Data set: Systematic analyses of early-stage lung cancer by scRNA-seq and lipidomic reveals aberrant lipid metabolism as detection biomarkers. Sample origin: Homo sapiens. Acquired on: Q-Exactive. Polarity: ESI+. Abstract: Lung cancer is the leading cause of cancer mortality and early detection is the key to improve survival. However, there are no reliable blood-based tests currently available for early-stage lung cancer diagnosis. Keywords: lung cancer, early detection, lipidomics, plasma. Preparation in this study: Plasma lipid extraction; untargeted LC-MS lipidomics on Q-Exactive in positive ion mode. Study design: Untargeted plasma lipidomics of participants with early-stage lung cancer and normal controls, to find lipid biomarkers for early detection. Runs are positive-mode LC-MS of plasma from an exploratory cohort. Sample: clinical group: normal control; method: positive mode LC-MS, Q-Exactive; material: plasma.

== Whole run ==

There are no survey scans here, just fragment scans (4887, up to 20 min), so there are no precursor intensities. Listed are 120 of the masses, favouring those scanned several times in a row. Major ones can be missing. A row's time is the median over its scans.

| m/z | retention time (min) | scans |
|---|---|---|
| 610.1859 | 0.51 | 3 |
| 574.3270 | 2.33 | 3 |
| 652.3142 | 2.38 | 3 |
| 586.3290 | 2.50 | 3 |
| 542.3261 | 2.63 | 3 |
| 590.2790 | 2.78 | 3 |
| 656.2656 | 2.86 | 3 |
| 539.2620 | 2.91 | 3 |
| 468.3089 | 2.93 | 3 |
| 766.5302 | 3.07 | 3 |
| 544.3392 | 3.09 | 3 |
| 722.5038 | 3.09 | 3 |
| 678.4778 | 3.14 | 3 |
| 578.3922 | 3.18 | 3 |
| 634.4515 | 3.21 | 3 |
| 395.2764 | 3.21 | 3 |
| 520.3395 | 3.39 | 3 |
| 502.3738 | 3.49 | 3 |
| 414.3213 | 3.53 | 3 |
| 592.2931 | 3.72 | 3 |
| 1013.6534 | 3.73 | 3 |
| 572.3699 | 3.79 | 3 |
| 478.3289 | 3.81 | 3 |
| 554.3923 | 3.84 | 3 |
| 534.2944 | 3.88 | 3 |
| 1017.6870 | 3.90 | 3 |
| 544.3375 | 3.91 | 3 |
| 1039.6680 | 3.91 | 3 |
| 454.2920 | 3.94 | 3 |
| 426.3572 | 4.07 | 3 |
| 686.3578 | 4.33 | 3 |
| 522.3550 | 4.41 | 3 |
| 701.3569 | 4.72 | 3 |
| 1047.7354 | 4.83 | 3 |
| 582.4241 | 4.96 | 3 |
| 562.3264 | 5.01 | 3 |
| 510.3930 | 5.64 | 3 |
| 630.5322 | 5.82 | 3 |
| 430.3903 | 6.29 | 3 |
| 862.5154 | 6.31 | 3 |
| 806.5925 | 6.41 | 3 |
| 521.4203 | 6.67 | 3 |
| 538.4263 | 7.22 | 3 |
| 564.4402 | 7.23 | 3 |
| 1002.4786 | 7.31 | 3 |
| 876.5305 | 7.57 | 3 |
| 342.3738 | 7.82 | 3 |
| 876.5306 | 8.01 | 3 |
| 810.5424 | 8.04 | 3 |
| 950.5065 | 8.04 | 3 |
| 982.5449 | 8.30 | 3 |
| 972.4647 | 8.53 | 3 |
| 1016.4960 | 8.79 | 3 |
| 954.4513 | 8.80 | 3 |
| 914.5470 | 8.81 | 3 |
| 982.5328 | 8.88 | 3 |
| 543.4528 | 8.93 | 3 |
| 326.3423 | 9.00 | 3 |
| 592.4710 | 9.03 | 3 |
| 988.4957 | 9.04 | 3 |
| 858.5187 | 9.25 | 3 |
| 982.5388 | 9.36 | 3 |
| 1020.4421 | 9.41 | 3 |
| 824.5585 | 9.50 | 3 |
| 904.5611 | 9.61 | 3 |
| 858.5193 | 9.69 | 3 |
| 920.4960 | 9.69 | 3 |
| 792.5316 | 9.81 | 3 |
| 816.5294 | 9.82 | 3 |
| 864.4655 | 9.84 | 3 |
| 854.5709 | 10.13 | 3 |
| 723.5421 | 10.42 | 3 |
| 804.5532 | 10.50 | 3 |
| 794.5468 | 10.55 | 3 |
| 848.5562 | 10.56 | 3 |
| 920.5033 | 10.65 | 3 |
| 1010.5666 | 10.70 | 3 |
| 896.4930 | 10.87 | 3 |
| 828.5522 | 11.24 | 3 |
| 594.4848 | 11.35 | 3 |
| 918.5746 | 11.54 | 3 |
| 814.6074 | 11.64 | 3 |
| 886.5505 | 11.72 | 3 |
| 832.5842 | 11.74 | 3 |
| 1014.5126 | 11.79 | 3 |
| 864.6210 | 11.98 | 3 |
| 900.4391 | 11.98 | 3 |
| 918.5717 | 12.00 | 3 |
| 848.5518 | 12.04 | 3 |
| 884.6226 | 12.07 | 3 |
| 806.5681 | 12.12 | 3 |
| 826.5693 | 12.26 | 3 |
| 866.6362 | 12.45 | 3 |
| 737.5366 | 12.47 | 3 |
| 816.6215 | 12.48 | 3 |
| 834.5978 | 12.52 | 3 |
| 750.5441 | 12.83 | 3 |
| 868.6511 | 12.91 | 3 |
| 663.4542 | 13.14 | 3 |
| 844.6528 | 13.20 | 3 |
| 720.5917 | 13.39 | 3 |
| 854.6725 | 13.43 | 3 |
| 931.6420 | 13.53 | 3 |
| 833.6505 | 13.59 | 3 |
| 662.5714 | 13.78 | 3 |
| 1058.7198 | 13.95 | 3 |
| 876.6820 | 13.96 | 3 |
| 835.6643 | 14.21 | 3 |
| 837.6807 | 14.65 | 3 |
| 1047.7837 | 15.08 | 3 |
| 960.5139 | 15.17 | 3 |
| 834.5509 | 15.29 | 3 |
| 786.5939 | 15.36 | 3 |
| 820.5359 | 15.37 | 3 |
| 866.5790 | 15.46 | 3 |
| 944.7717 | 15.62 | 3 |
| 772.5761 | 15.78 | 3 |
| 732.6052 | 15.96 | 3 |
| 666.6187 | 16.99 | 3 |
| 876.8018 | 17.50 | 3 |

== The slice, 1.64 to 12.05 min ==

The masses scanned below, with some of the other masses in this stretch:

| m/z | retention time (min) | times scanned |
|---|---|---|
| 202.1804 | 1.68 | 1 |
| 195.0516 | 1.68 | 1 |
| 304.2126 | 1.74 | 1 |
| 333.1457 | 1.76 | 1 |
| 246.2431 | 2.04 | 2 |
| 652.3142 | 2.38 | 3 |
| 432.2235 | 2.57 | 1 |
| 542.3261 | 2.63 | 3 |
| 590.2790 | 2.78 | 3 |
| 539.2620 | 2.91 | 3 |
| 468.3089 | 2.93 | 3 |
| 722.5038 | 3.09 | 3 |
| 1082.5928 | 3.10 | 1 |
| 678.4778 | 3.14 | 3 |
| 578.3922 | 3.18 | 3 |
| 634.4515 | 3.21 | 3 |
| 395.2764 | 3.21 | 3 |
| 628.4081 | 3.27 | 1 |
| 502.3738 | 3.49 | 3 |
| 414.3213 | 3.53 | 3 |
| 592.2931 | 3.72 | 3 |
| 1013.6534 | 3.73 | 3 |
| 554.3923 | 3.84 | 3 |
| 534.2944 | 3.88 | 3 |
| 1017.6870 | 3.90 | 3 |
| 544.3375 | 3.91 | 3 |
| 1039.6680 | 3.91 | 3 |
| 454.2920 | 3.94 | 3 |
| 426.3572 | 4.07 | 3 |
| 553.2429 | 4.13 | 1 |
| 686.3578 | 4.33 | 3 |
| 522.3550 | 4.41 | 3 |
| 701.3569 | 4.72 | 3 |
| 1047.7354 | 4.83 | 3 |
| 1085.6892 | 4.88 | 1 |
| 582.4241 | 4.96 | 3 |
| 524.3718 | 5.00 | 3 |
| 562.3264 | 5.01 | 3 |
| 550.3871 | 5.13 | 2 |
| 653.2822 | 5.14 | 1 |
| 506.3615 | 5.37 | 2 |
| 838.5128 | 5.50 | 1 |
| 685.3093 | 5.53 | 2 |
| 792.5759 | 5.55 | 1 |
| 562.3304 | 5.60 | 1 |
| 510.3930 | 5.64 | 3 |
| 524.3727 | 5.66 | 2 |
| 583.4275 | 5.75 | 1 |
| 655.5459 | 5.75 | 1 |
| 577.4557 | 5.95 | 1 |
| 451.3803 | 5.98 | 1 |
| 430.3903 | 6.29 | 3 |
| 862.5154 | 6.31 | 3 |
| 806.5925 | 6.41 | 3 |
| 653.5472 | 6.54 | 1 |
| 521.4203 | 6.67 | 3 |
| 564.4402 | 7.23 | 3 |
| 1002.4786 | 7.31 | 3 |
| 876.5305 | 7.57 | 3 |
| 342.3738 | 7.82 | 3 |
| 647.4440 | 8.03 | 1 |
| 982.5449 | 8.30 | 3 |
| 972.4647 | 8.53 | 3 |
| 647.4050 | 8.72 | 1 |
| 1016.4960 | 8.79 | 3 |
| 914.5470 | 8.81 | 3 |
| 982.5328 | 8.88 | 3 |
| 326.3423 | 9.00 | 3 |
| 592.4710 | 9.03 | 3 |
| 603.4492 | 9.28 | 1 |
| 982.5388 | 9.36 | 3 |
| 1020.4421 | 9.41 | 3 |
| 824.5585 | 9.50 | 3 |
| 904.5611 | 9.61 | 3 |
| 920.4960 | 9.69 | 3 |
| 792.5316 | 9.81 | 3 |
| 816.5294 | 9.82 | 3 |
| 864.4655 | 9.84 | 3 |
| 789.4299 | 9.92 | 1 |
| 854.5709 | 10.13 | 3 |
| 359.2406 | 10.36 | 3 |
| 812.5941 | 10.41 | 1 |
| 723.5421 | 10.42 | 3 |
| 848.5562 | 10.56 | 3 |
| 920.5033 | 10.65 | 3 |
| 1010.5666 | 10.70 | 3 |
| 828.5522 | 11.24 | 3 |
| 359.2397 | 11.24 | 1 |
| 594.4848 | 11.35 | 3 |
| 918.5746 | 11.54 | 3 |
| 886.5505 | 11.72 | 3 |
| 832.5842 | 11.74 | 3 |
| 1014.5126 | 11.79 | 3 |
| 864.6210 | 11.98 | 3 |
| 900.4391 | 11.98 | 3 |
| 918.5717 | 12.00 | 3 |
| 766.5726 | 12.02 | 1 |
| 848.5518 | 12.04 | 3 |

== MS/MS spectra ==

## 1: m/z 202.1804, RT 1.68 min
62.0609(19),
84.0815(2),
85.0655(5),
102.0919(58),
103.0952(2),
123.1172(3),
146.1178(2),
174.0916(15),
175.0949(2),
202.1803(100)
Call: Level 2: 4-Hydroxy-1-(2-hydroxyethyl)-2,2,6,6-tetramethylpiperidine | C11H23NO2 | [M+H]+ | CC1(C)CC(O)CC(C)(C)N1CCO.
Peak assignments:
- 202.1803 C11H24NO2+ (precursor)
- 146.1178 C7H16NO2+ (loss of C4H8)
- 123.1172 C9H15+
- 102.0919 C5H12NO+
- 85.0655 C5H9O+
- 84.0815 C5H10N+ tetrahydropyridinium (piperidine type)
- 62.0609 C2H8NO+

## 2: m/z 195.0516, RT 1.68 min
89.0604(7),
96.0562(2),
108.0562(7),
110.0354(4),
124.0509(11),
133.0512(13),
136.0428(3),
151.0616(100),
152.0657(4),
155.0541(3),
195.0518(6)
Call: Likely formula C7H6N4O3 ([M+H]+, ion C7H7N4O3+). Likely class: Imidazopyrimidines.
Peak assignments:
- 195.0518 C7H7N4O3+ (precursor)
- 151.0616 C6H7N4O+ (loss of CO2)
- 133.0512 C6H5N4+ (loss of CH2O3)
- 124.0509 C5H6N3O+ (loss of C2HNO2)
- 108.0562 C5H6N3+ (loss of C2HNO3)
Candidates for C7H6N4O3 [M+H]+, with the chance of each:
- Cn1cnc2ncn(C(=O)O)c(=O)c21 (in silico): 0.12
- Cn1cnc2c(=O)n(C(=O)O)cnc21 (in silico): 0.04
- not listed: 0.84

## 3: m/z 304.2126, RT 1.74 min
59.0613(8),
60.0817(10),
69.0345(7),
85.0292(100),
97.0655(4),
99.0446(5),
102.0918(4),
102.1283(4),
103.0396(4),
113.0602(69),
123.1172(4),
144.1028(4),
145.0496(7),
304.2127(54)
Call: Level 3: CAR 8:0;O | C15H29NO5 | [M+H]+.
Peak assignments:
- 304.2127 C15H30NO5+ (precursor)
- 145.0496 C6H9O4+
- 113.0602 C6H9O2+
- 103.0396 C4H7O3+
- 102.1283 C6H16N+
- 102.0918 C5H12NO+
- 99.0446 C5H7O2+
- 97.0655 C6H9O+
- 85.0292 C4H5O2+
- 69.0345 C4H5O+
- 60.0817 C3H10N+

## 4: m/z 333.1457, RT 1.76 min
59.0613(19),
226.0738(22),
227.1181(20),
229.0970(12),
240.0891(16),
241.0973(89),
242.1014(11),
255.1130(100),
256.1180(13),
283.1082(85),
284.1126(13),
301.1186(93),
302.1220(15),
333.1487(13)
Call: Likely formula C17H20N2O5 ([M+H]+, ion C17H21N2O5+).
Peak assignments:
- 333.1487 C17H21N2O5+ (precursor)
- 301.1186 C16H17N2O4+ (loss of CH4O)
- 283.1082 C16H15N2O3+
- 255.1130 C15H15N2O2+ (loss of C2H6O3)
- 241.0973 C14H13N2O2+ (loss of C3H8O3)
- 240.0891 C11H14NO5+ (loss of C6H7N)
- 229.0970 C13H13N2O2+
- 227.1181 C14H15N2O+
- 226.0738 C10H12NO5+
- 59.0613 C2H7N2+

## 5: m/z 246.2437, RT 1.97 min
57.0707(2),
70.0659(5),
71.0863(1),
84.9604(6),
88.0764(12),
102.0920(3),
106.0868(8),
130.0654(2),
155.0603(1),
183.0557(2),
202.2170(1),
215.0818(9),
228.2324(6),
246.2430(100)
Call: Composition C14H32NO2+; not identified further.
Peak assignments:
- 246.2430 C14H32NO2+ (precursor)
- 228.2324 C14H30NO+ (loss of H2O)
- 202.2170 C12H28NO+ (loss of C2H4O)
- 71.0863 C5H11+
- 57.0707 C4H9+

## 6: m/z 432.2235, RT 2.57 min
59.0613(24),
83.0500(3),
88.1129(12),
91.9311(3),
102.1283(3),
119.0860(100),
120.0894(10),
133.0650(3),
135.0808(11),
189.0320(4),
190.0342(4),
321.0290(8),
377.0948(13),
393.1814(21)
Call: Fragments with one fitting formula: 119.0860 C9H11+, 88.1129 C5H14N+, 59.0613 C2H7N2+.

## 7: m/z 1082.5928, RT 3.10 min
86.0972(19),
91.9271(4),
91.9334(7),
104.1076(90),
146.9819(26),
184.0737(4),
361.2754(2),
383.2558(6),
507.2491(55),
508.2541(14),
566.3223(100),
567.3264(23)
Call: Tentative composition C52H96KNNaO14P2+. This ion alone may not settle the call.
Peak assignments:
- 146.9819 C2H5NaO4P+
- 104.1076 C5H14NO+
- 86.0972 C5H12N+

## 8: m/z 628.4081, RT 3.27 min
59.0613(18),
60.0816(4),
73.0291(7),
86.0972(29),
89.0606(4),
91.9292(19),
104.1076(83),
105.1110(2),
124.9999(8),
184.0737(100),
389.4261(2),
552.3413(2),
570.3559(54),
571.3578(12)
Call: Fragments with one fitting formula: 104.1076 C5H14NO+, 86.0972 C5H12N+, 73.0291 C3H5O2+, 59.0613 C2H7N2+.

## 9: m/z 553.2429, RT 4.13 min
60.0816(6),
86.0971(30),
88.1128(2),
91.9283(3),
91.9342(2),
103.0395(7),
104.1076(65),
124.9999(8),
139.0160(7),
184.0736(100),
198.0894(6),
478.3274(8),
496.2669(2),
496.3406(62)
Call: Fragments with one fitting formula: 104.1076 C5H14NO+, 103.0395 C4H7O3+, 86.0971 C5H12N+, 60.0816 C3H10N+.

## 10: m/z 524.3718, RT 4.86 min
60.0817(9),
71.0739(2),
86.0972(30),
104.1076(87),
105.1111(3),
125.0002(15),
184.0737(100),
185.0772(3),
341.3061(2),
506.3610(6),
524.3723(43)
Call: lysophosphatidylcholine; LPC 18:0; C26H54NO7P; [M+H]+.
Peak assignments:
- 524.3723 C26H55NO7P+ (precursor)
- 506.3610 C26H53NO6P+ (loss of H2O)
- 125.0002 C2H6O4P+
- 104.1076 C5H14NO+
- 86.0972 C5H12N+
- 60.0817 C3H10N+

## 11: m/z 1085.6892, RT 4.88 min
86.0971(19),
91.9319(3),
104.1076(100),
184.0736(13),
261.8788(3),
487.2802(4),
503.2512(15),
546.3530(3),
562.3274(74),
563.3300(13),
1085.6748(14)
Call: Tentative composition C52H108KN2O14P2+. This ion alone may not settle the call.
Peak assignments:
- 104.1076 C5H14NO+
- 86.0971 C5H12N+

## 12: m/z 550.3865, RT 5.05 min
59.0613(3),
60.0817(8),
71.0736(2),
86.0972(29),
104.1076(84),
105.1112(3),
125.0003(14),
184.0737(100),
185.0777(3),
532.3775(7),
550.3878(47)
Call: Level 3: LPC 20:1 | C28H56NO7P | [M+H]+.
Peak assignments:
- 550.3878 C28H57NO7P+ (precursor)
- 532.3775 C28H55NO6P+ (loss of H2O)
- 125.0003 C2H6O4P+
- 104.1076 C5H14NO+
- 86.0972 C5H12N+
- 60.0817 C3H10N+

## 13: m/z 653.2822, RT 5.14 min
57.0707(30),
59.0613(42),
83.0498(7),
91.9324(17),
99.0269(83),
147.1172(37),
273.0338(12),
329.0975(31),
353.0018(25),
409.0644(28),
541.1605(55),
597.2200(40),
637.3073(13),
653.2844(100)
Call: Formula only (level 4): ion C36H40F3N2O6+; adduct uncertain.
Peak assignments:
- 653.2844 C36H40F3N2O6+ (precursor)
- 597.2200 C32H32F3N2O6+ (loss of C4H8)
- 541.1605 C28H24F3N2O6+
- 147.1172 C11H15+
- 99.0269 C2H5F2O2+
- 83.0498 C5H7O+
- 59.0613 C2H7N2+
- 57.0707 C4H9+

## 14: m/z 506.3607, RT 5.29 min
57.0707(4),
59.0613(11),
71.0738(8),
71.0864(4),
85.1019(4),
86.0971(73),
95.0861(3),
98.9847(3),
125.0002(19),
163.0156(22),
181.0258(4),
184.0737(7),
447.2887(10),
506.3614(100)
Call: Composition C26H53NO6P+; not identified further. Likely class: Glycerophospholipids.
Peak assignments:
- 506.3614 C26H53NO6P+ (precursor)
- 447.2887 C23H44O6P+ (loss of C3H9N)
- 181.0258 C5H10O5P+
- 163.0156 C5H8O4P+
- 125.0002 C2H6O4P+
- 95.0861 C7H11+
- 86.0971 C5H12N+
- 85.1019 C6H13+
- 71.0864 C5H11+
- 57.0707 C4H9+

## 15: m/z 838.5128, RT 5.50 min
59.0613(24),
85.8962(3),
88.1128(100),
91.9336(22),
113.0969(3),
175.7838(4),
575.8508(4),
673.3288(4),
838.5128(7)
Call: Fragments with one fitting formula: 88.1128 C5H14N+, 59.0613 C2H7N2+.

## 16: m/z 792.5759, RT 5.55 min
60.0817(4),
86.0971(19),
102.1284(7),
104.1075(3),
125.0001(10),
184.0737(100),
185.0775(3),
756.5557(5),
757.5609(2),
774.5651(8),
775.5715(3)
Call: Lipid PC 34:1;O2 (C42H82NO10P, [M+H]+); chains and positions are not fixed.
Peak assignments:
- 774.5651 C42H81NO9P+ (loss of H2O)
- 756.5557 C42H79NO8P+ (loss of 2 H2O)
- 125.0001 C2H6O4P+
- 102.1284 C6H16N+
- 86.0971 C5H12N+

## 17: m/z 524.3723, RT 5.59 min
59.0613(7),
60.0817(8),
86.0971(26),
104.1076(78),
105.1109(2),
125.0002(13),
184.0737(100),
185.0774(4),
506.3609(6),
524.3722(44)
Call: Lipid: LPC 18:0 (C26H54NO7P, [M+H]+).
Peak assignments:
- 524.3722 C26H55NO7P+ (precursor)
- 506.3609 C26H53NO6P+ (loss of H2O)
- 125.0002 C2H6O4P+
- 104.1076 C5H14NO+
- 86.0971 C5H12N+
- 60.0817 C3H10N+

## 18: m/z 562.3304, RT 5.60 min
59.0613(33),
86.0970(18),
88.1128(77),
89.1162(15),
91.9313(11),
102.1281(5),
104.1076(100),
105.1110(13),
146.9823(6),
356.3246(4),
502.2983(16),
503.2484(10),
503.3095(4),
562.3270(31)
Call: Probably LPC 18:0, C26H54NO7P, as [M+K]+.
Peak assignments:
- 562.3270 C26H54KNO7P+ (precursor)
- 104.1076 C5H14NO+
- 102.1281 C6H16N+
- 88.1128 C5H14N+
- 86.0970 C5H12N+

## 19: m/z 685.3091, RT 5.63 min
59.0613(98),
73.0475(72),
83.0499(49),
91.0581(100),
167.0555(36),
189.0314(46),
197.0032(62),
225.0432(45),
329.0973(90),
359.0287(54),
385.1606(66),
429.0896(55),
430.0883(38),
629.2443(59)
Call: Fragments with one fitting formula: 59.0613 C2H7N2+.

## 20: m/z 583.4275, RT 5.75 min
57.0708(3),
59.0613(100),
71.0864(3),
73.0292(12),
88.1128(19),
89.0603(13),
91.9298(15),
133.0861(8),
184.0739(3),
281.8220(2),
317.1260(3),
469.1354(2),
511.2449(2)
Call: Fragments with one fitting formula: 89.0603 C4H9O2+, 88.1128 C5H14N+, 73.0292 C3H5O2+, 59.0613 C2H7N2+.

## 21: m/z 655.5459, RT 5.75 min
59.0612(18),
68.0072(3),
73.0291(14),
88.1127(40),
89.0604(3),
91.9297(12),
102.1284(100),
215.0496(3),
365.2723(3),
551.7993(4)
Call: Fragments with one fitting formula: 102.1284 C6H16N+, 88.1127 C5H14N+, 73.0291 C3H5O2+, 59.0612 C2H7N2+.

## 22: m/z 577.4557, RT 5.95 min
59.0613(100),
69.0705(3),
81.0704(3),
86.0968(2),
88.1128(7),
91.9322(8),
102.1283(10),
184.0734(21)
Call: Fragments with one fitting formula: 102.1283 C6H16N+, 88.1128 C5H14N+, 59.0613 C2H7N2+.

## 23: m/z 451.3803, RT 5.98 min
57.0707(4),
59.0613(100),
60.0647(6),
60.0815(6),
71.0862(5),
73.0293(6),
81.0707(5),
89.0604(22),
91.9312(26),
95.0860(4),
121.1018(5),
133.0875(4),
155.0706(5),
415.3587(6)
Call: Tentative composition C24H52NO6+. What was isolated is the M+1 isotope of that ion.

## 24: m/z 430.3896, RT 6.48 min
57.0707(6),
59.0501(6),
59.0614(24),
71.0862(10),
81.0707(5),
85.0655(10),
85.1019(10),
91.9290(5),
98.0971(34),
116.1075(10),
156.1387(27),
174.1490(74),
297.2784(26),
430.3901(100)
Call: Likely formula C25H51NO4 ([M+H]+, ion C25H52NO4+).
Peak assignments:
- 430.3901 C25H52NO4+ (precursor)
- 297.2784 C19H37O2+
- 174.1490 C9H20NO2+
- 156.1387 C9H18NO+
- 116.1075 C6H14NO+
- 98.0971 C6H12N+
- 85.1019 C6H13+
- 85.0655 C5H9O+
- 81.0707 C6H9+
- 71.0862 C5H11+
- 59.0501 C3H7O+
- 57.0707 C4H9+
Candidates for C25H51NO4 [M+H]+, with the chance of each:
- CCCCCCCCCCCCCCCC(=O)OC(C)CN(CC(C)O)CC(C)O (in silico): 0.19
- not listed: 0.81

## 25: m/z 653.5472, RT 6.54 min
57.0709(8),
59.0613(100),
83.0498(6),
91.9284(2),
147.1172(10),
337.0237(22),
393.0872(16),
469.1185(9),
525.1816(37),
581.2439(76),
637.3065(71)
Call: Fragments with one fitting formula: 59.0613 C2H7N2+, 57.0709 C4H9+.

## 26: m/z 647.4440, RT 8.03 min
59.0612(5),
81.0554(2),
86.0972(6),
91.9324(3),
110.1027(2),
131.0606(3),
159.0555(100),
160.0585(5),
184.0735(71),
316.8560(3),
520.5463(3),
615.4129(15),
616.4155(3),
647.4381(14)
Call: Fragments with one fitting formula: 86.0972 C5H12N+, 59.0612 C2H7N2+.

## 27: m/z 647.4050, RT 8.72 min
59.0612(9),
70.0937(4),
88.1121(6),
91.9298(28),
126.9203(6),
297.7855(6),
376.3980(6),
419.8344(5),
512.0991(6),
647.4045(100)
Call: Fragments with one fitting formula: 88.1121 C5H14N+, 59.0612 C2H7N2+.

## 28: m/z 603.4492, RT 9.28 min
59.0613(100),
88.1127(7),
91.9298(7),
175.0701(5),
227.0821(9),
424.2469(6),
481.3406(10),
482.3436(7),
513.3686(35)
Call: Fragments with one fitting formula: 88.1127 C5H14N+, 59.0613 C2H7N2+.

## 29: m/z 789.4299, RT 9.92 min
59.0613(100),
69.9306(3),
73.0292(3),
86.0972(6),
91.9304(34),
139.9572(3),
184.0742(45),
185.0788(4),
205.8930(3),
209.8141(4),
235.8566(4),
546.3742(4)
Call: Fragments with one fitting formula: 86.0972 C5H12N+, 59.0613 C2H7N2+.

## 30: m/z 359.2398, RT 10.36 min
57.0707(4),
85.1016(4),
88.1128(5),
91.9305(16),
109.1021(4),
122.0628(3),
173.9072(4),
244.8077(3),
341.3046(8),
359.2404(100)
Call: Composition C17H36NaO6+; not identified further. This ion alone may not settle the call.

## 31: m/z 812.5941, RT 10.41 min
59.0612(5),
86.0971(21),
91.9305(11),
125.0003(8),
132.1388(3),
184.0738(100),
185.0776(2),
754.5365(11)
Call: Fragments with one fitting formula: 86.0971 C5H12N+, 59.0612 C2H7N2+.

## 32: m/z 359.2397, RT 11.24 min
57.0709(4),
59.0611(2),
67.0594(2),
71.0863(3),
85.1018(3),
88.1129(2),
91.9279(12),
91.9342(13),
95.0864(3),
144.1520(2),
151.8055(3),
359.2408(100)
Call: Composition C17H36NaO6+; not identified further. This ion alone may not settle the call.

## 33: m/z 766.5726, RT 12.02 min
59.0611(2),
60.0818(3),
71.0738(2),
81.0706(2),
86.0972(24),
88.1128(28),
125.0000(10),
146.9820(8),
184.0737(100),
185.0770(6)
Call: Tentative composition C44H81NO7P+.
Peak assignments:
- 125.0000 C2H6O4P+
- 88.1128 C5H14N+
- 86.0972 C5H12N+

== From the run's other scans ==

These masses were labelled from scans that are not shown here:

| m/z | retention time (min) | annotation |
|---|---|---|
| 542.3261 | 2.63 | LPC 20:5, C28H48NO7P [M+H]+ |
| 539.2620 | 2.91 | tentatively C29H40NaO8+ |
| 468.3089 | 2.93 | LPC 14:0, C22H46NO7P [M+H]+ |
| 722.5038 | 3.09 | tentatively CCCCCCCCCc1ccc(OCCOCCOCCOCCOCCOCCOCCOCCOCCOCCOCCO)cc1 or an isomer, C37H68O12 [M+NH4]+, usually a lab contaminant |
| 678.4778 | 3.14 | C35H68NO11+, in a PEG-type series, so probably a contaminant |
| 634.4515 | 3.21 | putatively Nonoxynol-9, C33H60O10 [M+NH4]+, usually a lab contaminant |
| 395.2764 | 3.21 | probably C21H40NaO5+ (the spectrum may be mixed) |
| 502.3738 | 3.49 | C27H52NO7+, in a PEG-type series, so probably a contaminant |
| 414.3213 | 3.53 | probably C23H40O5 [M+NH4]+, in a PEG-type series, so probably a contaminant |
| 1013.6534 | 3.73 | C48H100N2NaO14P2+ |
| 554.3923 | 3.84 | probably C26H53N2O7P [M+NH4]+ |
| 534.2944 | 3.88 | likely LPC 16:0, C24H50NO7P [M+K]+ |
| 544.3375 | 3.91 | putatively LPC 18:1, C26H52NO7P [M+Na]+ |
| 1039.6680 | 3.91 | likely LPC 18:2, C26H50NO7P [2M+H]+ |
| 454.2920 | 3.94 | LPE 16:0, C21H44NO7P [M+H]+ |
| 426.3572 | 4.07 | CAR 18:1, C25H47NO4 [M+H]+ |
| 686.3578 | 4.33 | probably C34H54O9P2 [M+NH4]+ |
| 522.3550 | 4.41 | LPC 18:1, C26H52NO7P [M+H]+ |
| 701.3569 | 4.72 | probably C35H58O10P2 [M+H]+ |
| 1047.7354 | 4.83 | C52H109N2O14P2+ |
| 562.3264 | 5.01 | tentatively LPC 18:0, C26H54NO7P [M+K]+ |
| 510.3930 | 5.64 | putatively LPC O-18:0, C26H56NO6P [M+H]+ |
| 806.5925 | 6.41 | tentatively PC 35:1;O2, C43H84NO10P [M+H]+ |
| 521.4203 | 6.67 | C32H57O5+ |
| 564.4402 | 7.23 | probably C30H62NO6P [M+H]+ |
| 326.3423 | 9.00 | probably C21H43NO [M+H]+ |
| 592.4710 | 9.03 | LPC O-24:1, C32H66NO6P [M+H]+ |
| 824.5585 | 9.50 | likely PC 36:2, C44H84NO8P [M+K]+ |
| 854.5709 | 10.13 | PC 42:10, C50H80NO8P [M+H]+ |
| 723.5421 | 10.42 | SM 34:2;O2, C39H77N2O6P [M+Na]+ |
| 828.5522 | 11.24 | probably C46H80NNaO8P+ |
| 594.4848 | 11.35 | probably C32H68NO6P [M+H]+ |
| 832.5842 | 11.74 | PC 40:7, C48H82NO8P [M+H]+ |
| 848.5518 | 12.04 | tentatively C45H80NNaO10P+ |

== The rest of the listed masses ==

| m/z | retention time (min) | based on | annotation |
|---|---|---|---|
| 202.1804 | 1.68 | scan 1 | putatively 4-Hydroxy-1-(2-hydroxyethyl)-2,2,6,6-tetramethylpiperidine, C11H23NO2 [M+H]+, usually a lab contaminant |
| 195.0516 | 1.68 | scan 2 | probably C7H6N4O3 [M+H]+ |
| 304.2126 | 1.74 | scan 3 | CAR 8:0;O, C15H29NO5 [M+H]+ |
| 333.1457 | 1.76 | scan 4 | probably C17H20N2O5 [M+H]+ |
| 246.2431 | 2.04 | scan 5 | C14H32NO2+ |
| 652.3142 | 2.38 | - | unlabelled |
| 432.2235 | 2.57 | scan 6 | unlabelled |
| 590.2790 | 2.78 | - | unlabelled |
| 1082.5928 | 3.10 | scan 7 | tentatively C52H96KNNaO14P2+ |
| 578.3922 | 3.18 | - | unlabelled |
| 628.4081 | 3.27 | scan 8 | unlabelled |
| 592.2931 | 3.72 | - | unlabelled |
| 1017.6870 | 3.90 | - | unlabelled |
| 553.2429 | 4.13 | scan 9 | unlabelled |
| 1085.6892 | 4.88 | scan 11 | tentatively C52H108KN2O14P2+ |
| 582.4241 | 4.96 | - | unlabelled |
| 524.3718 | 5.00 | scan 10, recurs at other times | LPC 18:0, C26H54NO7P [M+H]+ (perhaps background, or a peak's tail) |
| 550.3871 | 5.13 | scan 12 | LPC 20:1, C28H56NO7P [M+H]+ |
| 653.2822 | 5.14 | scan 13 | C36H40F3N2O6+ |
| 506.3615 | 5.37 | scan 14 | C26H53NO6P+ |
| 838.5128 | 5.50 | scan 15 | unlabelled |
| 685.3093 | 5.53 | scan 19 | unlabelled |
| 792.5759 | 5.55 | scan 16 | PC 34:1;O2, C42H82NO10P [M+H]+ |
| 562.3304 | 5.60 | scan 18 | likely LPC 18:0, C26H54NO7P [M+K]+ |
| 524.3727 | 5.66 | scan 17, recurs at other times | LPC 18:0, C26H54NO7P [M+H]+ (perhaps background, or a peak's tail) |
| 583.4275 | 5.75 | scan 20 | unlabelled |
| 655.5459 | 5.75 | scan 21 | unlabelled |
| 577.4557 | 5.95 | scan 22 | unlabelled |
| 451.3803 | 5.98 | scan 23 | perhaps an isotope peak of C24H52NO6+ |
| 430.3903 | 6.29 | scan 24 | probably C25H51NO4 [M+H]+ |
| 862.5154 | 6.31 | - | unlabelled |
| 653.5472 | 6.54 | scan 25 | unlabelled |
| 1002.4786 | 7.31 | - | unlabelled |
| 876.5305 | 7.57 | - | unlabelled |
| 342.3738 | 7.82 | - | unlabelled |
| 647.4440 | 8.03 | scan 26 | unlabelled |
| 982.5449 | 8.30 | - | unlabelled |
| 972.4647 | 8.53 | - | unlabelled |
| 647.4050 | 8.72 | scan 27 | unlabelled |
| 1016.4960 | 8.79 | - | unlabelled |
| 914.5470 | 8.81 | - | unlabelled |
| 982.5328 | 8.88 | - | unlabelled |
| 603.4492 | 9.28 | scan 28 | unlabelled |
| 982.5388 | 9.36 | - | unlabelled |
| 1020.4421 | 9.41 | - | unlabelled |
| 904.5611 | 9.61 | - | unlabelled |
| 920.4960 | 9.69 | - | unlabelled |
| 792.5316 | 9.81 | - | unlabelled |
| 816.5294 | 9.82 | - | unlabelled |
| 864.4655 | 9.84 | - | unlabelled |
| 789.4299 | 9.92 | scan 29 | unlabelled |
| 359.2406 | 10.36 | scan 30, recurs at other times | probably C17H36NaO6+ (perhaps background, or a peak's tail) |
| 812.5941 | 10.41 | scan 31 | unlabelled |
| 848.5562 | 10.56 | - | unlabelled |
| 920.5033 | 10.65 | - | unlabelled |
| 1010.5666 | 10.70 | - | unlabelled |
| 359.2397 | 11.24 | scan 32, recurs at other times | probably C17H36NaO6+ (perhaps background, or a peak's tail) |
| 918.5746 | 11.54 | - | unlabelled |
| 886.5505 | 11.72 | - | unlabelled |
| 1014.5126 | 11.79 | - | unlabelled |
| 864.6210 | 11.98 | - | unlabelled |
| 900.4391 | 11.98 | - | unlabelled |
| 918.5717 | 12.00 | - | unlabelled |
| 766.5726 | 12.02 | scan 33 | tentatively C44H81NO7P+ |